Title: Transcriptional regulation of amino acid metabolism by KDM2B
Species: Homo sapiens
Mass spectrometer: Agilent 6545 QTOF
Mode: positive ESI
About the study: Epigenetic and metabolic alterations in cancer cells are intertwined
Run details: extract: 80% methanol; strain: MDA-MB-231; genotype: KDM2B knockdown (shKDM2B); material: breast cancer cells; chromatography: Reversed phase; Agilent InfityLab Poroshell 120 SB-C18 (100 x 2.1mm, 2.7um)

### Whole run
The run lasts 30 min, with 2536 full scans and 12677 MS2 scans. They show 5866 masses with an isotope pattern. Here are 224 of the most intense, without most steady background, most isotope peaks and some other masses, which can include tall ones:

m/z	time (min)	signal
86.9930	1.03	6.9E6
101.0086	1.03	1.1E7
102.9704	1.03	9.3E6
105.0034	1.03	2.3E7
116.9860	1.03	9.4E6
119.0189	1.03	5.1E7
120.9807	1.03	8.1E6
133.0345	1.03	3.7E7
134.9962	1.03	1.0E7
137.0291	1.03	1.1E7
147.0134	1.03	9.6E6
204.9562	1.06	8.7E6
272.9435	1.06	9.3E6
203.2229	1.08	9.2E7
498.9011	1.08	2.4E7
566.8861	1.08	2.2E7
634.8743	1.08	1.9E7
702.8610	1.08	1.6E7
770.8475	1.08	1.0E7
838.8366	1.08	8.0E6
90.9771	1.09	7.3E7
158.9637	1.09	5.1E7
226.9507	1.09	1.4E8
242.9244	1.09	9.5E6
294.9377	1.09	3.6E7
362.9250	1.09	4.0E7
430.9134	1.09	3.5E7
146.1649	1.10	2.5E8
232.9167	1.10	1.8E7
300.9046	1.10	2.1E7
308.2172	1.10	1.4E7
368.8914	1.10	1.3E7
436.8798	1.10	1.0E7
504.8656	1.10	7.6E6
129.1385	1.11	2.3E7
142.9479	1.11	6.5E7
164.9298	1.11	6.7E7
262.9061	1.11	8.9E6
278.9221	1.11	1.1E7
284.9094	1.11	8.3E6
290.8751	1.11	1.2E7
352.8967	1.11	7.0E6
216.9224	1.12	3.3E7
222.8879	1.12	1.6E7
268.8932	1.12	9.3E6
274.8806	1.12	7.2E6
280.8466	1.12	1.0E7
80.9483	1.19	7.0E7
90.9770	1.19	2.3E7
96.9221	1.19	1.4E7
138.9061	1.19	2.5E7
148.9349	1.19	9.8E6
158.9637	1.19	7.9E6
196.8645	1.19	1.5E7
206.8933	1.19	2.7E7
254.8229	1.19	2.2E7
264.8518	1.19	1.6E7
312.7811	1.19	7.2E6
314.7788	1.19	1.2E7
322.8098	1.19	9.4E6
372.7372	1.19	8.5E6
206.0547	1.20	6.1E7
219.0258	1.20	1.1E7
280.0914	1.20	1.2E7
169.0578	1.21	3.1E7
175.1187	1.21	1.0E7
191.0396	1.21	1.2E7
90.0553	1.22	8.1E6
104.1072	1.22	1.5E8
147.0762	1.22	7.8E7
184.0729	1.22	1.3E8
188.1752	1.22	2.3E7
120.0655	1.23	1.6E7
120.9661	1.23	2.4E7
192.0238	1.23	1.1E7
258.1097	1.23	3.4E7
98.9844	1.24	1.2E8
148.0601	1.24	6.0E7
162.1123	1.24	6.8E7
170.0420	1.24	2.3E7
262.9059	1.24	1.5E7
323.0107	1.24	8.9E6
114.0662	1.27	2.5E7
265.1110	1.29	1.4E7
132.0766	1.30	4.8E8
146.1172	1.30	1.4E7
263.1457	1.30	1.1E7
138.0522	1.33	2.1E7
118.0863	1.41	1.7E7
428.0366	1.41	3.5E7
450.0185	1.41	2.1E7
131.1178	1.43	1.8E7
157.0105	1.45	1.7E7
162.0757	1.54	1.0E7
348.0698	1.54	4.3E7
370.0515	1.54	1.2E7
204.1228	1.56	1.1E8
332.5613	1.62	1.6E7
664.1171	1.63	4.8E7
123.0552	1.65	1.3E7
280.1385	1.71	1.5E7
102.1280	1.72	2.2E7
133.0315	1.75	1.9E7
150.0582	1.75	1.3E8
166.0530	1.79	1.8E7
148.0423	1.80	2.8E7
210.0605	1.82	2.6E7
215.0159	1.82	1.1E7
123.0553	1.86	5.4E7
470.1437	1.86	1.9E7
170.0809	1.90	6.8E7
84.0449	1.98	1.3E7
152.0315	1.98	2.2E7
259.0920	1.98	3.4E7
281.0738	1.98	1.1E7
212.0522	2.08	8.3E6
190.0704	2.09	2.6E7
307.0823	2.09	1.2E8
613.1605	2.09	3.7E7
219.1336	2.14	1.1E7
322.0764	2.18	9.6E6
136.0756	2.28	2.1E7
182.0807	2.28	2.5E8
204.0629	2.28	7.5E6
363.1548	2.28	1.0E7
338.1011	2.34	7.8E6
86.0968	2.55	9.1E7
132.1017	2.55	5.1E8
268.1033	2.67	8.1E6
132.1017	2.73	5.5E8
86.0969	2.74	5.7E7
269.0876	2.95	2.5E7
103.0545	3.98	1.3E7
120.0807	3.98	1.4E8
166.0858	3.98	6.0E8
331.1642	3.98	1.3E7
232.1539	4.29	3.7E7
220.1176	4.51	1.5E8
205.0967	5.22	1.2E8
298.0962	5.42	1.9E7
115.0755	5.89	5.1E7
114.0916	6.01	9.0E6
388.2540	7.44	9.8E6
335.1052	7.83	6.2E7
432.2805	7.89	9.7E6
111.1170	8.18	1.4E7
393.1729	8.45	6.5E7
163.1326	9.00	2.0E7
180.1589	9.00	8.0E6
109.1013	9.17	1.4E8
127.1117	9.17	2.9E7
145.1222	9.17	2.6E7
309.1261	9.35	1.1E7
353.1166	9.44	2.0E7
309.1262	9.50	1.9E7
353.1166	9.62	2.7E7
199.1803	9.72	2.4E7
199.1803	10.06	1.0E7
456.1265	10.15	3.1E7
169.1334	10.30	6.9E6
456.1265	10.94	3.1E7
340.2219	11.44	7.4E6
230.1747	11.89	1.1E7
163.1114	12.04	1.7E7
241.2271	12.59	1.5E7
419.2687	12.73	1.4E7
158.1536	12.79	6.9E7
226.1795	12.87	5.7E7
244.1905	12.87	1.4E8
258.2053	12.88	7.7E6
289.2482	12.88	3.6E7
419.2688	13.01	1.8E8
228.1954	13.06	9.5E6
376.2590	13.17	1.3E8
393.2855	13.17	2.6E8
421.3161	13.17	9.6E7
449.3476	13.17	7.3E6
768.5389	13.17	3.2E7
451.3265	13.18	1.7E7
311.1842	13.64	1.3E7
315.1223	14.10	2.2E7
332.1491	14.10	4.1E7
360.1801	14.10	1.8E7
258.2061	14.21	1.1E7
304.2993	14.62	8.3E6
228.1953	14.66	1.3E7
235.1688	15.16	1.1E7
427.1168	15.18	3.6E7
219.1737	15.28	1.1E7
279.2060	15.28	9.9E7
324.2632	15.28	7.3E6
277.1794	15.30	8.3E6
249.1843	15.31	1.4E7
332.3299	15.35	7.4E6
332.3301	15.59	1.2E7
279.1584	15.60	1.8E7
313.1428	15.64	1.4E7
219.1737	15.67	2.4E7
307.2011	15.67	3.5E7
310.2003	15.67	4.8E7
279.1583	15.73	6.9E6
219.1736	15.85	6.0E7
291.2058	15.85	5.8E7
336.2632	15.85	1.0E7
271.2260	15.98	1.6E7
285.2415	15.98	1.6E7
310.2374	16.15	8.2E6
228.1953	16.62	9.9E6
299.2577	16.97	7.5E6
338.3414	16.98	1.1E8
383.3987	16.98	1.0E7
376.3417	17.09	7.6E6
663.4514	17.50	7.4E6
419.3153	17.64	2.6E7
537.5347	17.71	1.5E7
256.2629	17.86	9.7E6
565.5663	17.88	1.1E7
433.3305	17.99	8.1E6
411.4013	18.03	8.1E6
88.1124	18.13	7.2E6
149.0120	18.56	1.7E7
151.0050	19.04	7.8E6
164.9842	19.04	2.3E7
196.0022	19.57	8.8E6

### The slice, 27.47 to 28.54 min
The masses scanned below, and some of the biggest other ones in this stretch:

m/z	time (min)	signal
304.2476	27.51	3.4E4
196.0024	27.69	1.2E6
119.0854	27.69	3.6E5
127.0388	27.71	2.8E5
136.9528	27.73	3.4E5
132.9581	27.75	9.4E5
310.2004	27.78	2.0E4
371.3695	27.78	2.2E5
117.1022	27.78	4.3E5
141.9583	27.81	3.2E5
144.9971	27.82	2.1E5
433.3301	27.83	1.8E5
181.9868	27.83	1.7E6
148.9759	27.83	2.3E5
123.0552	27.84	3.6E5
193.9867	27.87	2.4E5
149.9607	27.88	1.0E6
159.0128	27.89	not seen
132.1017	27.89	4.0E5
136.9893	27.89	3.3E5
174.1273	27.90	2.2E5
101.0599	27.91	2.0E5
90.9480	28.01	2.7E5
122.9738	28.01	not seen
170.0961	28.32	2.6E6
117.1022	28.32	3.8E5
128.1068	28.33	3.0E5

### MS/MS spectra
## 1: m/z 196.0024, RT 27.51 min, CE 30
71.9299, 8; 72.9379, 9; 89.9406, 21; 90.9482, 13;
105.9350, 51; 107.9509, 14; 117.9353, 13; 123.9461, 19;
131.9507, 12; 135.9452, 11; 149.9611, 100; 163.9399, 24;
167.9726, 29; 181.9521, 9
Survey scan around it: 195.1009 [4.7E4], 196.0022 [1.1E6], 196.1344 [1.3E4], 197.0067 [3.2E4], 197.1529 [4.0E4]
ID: Likely inorganic or metal-containing ion.

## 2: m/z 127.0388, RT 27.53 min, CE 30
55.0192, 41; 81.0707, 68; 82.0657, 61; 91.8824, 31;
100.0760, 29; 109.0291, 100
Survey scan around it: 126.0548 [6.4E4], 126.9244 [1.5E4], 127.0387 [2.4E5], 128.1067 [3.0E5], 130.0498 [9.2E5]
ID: Tentative composition C6H7O3+.

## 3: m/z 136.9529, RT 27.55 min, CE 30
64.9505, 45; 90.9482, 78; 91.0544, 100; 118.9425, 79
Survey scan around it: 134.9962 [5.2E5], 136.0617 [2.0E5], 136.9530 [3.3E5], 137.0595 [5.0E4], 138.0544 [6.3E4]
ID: Likely iron adduct ion: FeCH5O4+. A better scan would help confirm this.

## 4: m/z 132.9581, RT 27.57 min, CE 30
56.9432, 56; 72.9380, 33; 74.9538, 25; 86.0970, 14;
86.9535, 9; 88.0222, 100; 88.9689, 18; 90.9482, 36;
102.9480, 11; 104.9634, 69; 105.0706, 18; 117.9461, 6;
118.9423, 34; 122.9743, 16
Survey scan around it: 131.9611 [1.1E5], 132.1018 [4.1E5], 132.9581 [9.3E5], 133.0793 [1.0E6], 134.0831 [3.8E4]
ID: Likely inorganic or metal-containing ion. The spectrum may be mixed.

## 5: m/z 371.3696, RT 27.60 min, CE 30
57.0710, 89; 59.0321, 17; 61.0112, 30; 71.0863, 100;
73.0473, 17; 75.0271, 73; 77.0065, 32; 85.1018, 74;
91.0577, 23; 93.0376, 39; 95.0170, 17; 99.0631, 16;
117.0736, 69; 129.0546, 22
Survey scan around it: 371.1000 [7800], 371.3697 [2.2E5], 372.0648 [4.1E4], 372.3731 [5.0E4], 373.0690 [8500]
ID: Low-mass fragments fit 85.1018 C6H13+, 71.0863 C5H11+.

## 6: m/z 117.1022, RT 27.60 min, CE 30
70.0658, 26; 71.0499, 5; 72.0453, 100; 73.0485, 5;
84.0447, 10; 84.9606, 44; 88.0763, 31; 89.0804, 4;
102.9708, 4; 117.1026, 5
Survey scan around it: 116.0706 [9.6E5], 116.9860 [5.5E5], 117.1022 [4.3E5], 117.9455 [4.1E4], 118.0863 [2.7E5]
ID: Ion C5H13N2O+, likely [M+H]+ of C5H12N2O; structure open. The spectrum may be mixed.
Structure candidates for C5H12N2O [M+H]+, most likely first: Tetramethylurea, CN(C)C(=O)N(C)C 56%; other 44%
Annotated peaks: 117.1026 C5H13N2O+ (precursor); 88.0763 C4H10NO+ (loss of CH3N); 72.0453 C3H6NO+ (loss of C2H7N); 71.0499 C4H7O+ (loss of CH6N2); 70.0658 C4H8N+ (loss of CH5NO)

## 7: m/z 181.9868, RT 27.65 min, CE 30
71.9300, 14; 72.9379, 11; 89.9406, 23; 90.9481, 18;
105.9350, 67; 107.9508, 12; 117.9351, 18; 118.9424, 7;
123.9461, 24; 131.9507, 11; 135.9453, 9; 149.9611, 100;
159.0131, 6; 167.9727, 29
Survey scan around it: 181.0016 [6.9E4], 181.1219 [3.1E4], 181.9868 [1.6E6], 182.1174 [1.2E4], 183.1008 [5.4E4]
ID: Likely inorganic or metal-containing ion.

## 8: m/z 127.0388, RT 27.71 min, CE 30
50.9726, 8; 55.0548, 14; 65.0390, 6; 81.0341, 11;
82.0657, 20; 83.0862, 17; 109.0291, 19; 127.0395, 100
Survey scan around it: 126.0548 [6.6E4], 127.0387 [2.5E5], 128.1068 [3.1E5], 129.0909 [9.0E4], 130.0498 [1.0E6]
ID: Tentative composition C6H7O3+.
Annotated peaks: 127.0395 C6H7O3+ (precursor); 109.0291 C6H5O2+ (loss of H2O); 81.0341 C5H5O+ (loss of CH2O2); 65.0390 C5H5+ (loss of CH2O3); 55.0548 C4H7+ (loss of C2O3)

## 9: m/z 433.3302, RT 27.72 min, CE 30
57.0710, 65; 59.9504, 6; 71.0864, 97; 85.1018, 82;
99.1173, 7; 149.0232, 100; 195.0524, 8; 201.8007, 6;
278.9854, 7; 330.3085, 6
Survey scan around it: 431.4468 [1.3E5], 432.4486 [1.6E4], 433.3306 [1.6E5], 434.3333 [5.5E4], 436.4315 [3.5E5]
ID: Ion C27H45O4+, likely [M+H]+ of C27H44O4; structure open. Likely class: Benzene and substituted derivatives.
Structure candidates for C27H44O4 [M+H]+, most likely first: CC(C)CCCCCCCOC(=O)c1ccccc1C(=O)OCCCCCCC(C)C 14%; 2-O-decyl 1-O-nonyl benzene-1,2-dicarboxylate, CCCCCCCCCCOC(=O)c1ccccc1C(=O)OCCCCCCCCC 9%; other 77%
Annotated peaks: 149.0232 C8H5O3+; 99.1173 C7H15+; 85.1018 C6H13+; 71.0864 C5H11+; 57.0710 C4H9+

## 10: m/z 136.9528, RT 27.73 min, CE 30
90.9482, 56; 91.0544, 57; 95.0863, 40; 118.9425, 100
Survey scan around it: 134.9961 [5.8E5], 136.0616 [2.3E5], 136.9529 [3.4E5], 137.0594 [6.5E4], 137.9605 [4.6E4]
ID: Likely iron adduct ion: FeCH5O4+. A better scan would help confirm this.

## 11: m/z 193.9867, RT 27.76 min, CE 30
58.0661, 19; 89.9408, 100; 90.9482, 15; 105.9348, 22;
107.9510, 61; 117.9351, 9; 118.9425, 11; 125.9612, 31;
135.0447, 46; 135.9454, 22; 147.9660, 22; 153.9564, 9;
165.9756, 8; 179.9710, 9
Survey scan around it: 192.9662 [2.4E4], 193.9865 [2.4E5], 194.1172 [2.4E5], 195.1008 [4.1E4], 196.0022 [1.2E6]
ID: Likely inorganic or metal-containing ion.

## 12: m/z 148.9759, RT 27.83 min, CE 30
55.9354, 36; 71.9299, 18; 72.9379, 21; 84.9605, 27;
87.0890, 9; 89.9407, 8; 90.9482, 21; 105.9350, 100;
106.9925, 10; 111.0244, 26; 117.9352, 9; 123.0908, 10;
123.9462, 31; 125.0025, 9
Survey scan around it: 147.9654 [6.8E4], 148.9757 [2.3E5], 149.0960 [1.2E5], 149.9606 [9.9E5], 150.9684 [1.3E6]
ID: Likely inorganic or metal-containing ion.

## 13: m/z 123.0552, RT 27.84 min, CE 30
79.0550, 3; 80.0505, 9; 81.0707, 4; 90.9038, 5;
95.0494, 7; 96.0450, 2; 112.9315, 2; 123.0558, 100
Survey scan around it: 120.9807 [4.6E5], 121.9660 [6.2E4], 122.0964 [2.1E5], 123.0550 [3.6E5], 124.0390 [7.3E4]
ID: Tentatively Nicotinamide, NC(=O)c1cccnc1 (C6H6N2O, [M+H]+).

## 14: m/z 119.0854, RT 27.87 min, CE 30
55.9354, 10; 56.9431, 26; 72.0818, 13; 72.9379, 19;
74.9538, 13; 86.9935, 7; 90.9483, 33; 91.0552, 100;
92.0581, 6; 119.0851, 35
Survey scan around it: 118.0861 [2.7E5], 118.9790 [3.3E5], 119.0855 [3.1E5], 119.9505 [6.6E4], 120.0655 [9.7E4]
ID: The ion is C9H11+. Possibly formed in the source. The spectrum may be mixed.

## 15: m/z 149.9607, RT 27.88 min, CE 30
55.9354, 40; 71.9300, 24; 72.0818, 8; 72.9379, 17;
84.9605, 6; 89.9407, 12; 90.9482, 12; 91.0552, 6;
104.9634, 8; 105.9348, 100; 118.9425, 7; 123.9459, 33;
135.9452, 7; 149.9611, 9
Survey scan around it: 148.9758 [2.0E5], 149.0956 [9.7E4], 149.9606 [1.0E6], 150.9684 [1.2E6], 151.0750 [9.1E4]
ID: Likely inorganic or metal-containing ion.

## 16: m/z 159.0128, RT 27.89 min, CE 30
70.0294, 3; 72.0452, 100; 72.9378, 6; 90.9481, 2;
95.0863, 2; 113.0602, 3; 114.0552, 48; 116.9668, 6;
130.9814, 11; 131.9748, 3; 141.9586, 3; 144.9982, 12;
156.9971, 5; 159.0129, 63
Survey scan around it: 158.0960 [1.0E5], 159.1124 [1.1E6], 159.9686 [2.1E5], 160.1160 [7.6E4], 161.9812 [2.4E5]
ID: Likely inorganic or metal-containing ion. A better scan would help confirm this.

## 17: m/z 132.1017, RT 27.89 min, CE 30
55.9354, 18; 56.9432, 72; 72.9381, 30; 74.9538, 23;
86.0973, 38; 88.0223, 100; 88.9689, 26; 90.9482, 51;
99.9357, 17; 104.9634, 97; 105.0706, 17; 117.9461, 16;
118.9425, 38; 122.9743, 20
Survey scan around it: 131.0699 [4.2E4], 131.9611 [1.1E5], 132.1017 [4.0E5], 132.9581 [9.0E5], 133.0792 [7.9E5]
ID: The ion is C6H14NO2+. Some main peaks are unassigned, so the spectrum may be mixed.

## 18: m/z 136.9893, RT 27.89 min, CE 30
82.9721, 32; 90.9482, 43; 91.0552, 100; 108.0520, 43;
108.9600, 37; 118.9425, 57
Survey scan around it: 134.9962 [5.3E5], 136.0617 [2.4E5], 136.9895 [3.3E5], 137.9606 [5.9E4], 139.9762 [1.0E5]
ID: Likely inorganic or metal-containing ion.

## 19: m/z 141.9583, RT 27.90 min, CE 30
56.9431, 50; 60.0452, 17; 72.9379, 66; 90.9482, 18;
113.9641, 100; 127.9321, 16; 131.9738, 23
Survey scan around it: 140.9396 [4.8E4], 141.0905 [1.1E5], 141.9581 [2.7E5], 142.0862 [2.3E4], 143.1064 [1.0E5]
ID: Likely inorganic or metal-containing ion.

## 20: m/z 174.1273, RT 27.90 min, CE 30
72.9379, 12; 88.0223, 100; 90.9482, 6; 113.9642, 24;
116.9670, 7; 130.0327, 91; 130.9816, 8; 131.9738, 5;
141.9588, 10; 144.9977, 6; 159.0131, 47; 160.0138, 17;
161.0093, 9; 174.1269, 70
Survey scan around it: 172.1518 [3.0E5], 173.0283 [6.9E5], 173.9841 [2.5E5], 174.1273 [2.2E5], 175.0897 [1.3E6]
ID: Tentative composition C12H16N+. This spectrum alone may not be enough to confirm it. Some main peaks are unassigned, so the spectrum may be mixed. The spectrum may be mixed.

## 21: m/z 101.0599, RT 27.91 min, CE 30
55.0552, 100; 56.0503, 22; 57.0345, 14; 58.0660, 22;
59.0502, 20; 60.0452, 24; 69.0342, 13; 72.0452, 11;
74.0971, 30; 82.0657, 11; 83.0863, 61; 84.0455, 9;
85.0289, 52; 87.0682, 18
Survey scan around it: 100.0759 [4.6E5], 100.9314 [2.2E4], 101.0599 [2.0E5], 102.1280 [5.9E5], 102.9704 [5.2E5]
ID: Ion C5H9O2+, likely [M+H]+ of C5H8O2; structure open. Likely class: Lactones. A better scan would help confirm this.
Structure candidates for C5H8O2 [M+H]+, most likely first: 5-valerolactone, O=C1CCCCO1 10%; CCC(=O)C(C)=O 3%; other 87%
Annotated peaks: 85.0289 C4H5O2+ (loss of CH4); 69.0342 C4H5O+ (loss of CH4O); 59.0502 C3H7O+ (loss of C2H2O); 57.0345 C3H5O+ (loss of C2H4O); 55.0552 C4H7+ (loss of CH2O2)

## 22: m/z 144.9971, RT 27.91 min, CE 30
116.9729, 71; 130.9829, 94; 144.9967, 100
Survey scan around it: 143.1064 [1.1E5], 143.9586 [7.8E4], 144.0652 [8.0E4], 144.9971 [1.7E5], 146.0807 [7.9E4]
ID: Likely inorganic or metal-containing ion. A better scan would help confirm this.

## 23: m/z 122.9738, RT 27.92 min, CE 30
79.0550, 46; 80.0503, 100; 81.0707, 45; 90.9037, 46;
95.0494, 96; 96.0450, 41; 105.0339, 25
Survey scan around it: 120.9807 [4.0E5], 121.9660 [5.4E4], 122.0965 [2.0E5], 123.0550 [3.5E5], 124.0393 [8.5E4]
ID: Unassigned.

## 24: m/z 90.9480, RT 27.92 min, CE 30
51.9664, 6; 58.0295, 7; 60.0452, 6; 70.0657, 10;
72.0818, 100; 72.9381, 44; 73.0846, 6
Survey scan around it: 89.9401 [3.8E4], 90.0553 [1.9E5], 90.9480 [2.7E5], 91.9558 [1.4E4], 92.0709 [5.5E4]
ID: Neutral losses: H2O to 72.9381.

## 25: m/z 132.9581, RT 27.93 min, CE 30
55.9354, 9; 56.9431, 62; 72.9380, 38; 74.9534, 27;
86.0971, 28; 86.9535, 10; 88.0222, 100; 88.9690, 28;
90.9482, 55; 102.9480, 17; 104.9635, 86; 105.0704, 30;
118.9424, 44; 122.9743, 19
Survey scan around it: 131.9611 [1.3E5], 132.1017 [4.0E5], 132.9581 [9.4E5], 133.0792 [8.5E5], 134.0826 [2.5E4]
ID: Likely inorganic or metal-containing ion.

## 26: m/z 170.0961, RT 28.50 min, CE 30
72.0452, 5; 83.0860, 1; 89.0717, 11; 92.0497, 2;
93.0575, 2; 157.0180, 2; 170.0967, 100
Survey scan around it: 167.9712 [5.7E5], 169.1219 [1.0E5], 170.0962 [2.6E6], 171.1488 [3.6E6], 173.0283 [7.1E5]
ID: The ion is C12H12N+.

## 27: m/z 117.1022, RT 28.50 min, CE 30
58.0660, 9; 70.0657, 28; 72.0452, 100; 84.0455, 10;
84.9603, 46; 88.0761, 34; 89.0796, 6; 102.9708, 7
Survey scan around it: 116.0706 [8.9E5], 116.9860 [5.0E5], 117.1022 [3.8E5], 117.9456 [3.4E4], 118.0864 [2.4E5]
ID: Ion C5H13N2O+, likely [M+H]+ of C5H12N2O; structure open. The spectrum may be mixed.
Structure candidates for C5H12N2O [M+H]+, most likely first: Tetramethylurea, CN(C)C(=O)N(C)C 56%; other 44%
Annotated peaks: 88.0761 C4H10NO+ (loss of CH3N); 72.0452 C3H6NO+ (loss of C2H7N); 70.0657 C4H8N+ (loss of CH5NO); 58.0660 C3H8N+ (loss of C2H5NO)

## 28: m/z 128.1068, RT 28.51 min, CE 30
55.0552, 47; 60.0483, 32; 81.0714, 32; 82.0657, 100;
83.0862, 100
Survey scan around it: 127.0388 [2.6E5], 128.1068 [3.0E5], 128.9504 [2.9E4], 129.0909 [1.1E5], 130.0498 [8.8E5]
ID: Ion C7H14NO+, likely [M+H]+ of C7H13NO; structure open.
Structure candidates for C7H13NO [M+H]+, most likely first: N-Cyclohexylformamide, O=CNC1CCCCC1 36%; Cyclohexanecarboxamide, NC(=O)C1CCCCC1 14%; (1-methyl-2-oxabicyclo[2.1.1]hexan-4-yl)methanamine, CC12CC(CN)(CO1)C2 3%; other 47%
Annotated peaks: 83.0862 C6H11+ (loss of CH3NO); 82.0657 C5H8N+ (loss of C2H6O); 55.0552 C4H7+ (loss of C3H7NO)

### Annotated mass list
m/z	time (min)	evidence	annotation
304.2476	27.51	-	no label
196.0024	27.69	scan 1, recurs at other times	probably an inorganic or metal-containing ion (perhaps background, or a peak's tail)
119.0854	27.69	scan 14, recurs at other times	probably C9H11+ (the spectrum may be mixed) (perhaps background, or a peak's tail)
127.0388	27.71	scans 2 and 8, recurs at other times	tentatively C6H7O3+ (perhaps background, or a peak's tail)
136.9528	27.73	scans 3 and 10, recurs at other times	probably an iron adduct ion (perhaps background, or a peak's tail)
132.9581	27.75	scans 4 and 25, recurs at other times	probably an inorganic or metal-containing ion (perhaps background, or a peak's tail)
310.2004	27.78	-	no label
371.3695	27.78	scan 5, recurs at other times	no label (perhaps background, or a peak's tail)
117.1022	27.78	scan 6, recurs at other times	probably C5H12N2O [M+H]+ (the spectrum may be mixed) (perhaps background, or a peak's tail)
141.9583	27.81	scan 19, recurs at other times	probably an inorganic or metal-containing ion (perhaps background, or a peak's tail)
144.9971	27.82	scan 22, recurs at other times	probably an inorganic or metal-containing ion (perhaps background, or a peak's tail)
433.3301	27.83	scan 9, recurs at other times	probably C27H44O4 [M+H]+ (perhaps background, or a peak's tail)
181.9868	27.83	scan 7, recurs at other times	probably an inorganic or metal-containing ion (perhaps background, or a peak's tail)
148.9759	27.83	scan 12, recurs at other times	probably an inorganic or metal-containing ion (perhaps background, or a peak's tail)
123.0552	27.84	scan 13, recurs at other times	tentatively Nicotinamide, C6H6N2O [M+H]+ (perhaps background, or a peak's tail)
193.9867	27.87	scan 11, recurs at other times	probably an inorganic or metal-containing ion (perhaps background, or a peak's tail)
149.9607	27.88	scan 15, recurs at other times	probably an inorganic or metal-containing ion (perhaps background, or a peak's tail)
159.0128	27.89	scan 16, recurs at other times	probably an inorganic or metal-containing ion (not in the survey scan, so doubtful) (perhaps background, or a peak's tail)
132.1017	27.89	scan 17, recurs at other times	probably C6H14NO2+ (the spectrum may be mixed) (perhaps background, or a peak's tail)
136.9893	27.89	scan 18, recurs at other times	probably an inorganic or metal-containing ion (perhaps background, or a peak's tail)
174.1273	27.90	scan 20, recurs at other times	tentatively C12H16N+ (the spectrum may be mixed) (perhaps background, or a peak's tail)
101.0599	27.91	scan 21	probably C5H8O2 [M+H]+
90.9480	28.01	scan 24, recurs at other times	no label (perhaps background, or a peak's tail)
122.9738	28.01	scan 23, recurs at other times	no label (perhaps background, or a peak's tail)
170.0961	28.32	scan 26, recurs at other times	probably C12H12N+ (perhaps background, or a peak's tail)
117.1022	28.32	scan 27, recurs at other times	probably C5H12N2O [M+H]+ (the spectrum may be mixed) (perhaps background, or a peak's tail)
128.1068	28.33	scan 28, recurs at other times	probably C7H13NO [M+H]+ (perhaps background, or a peak's tail)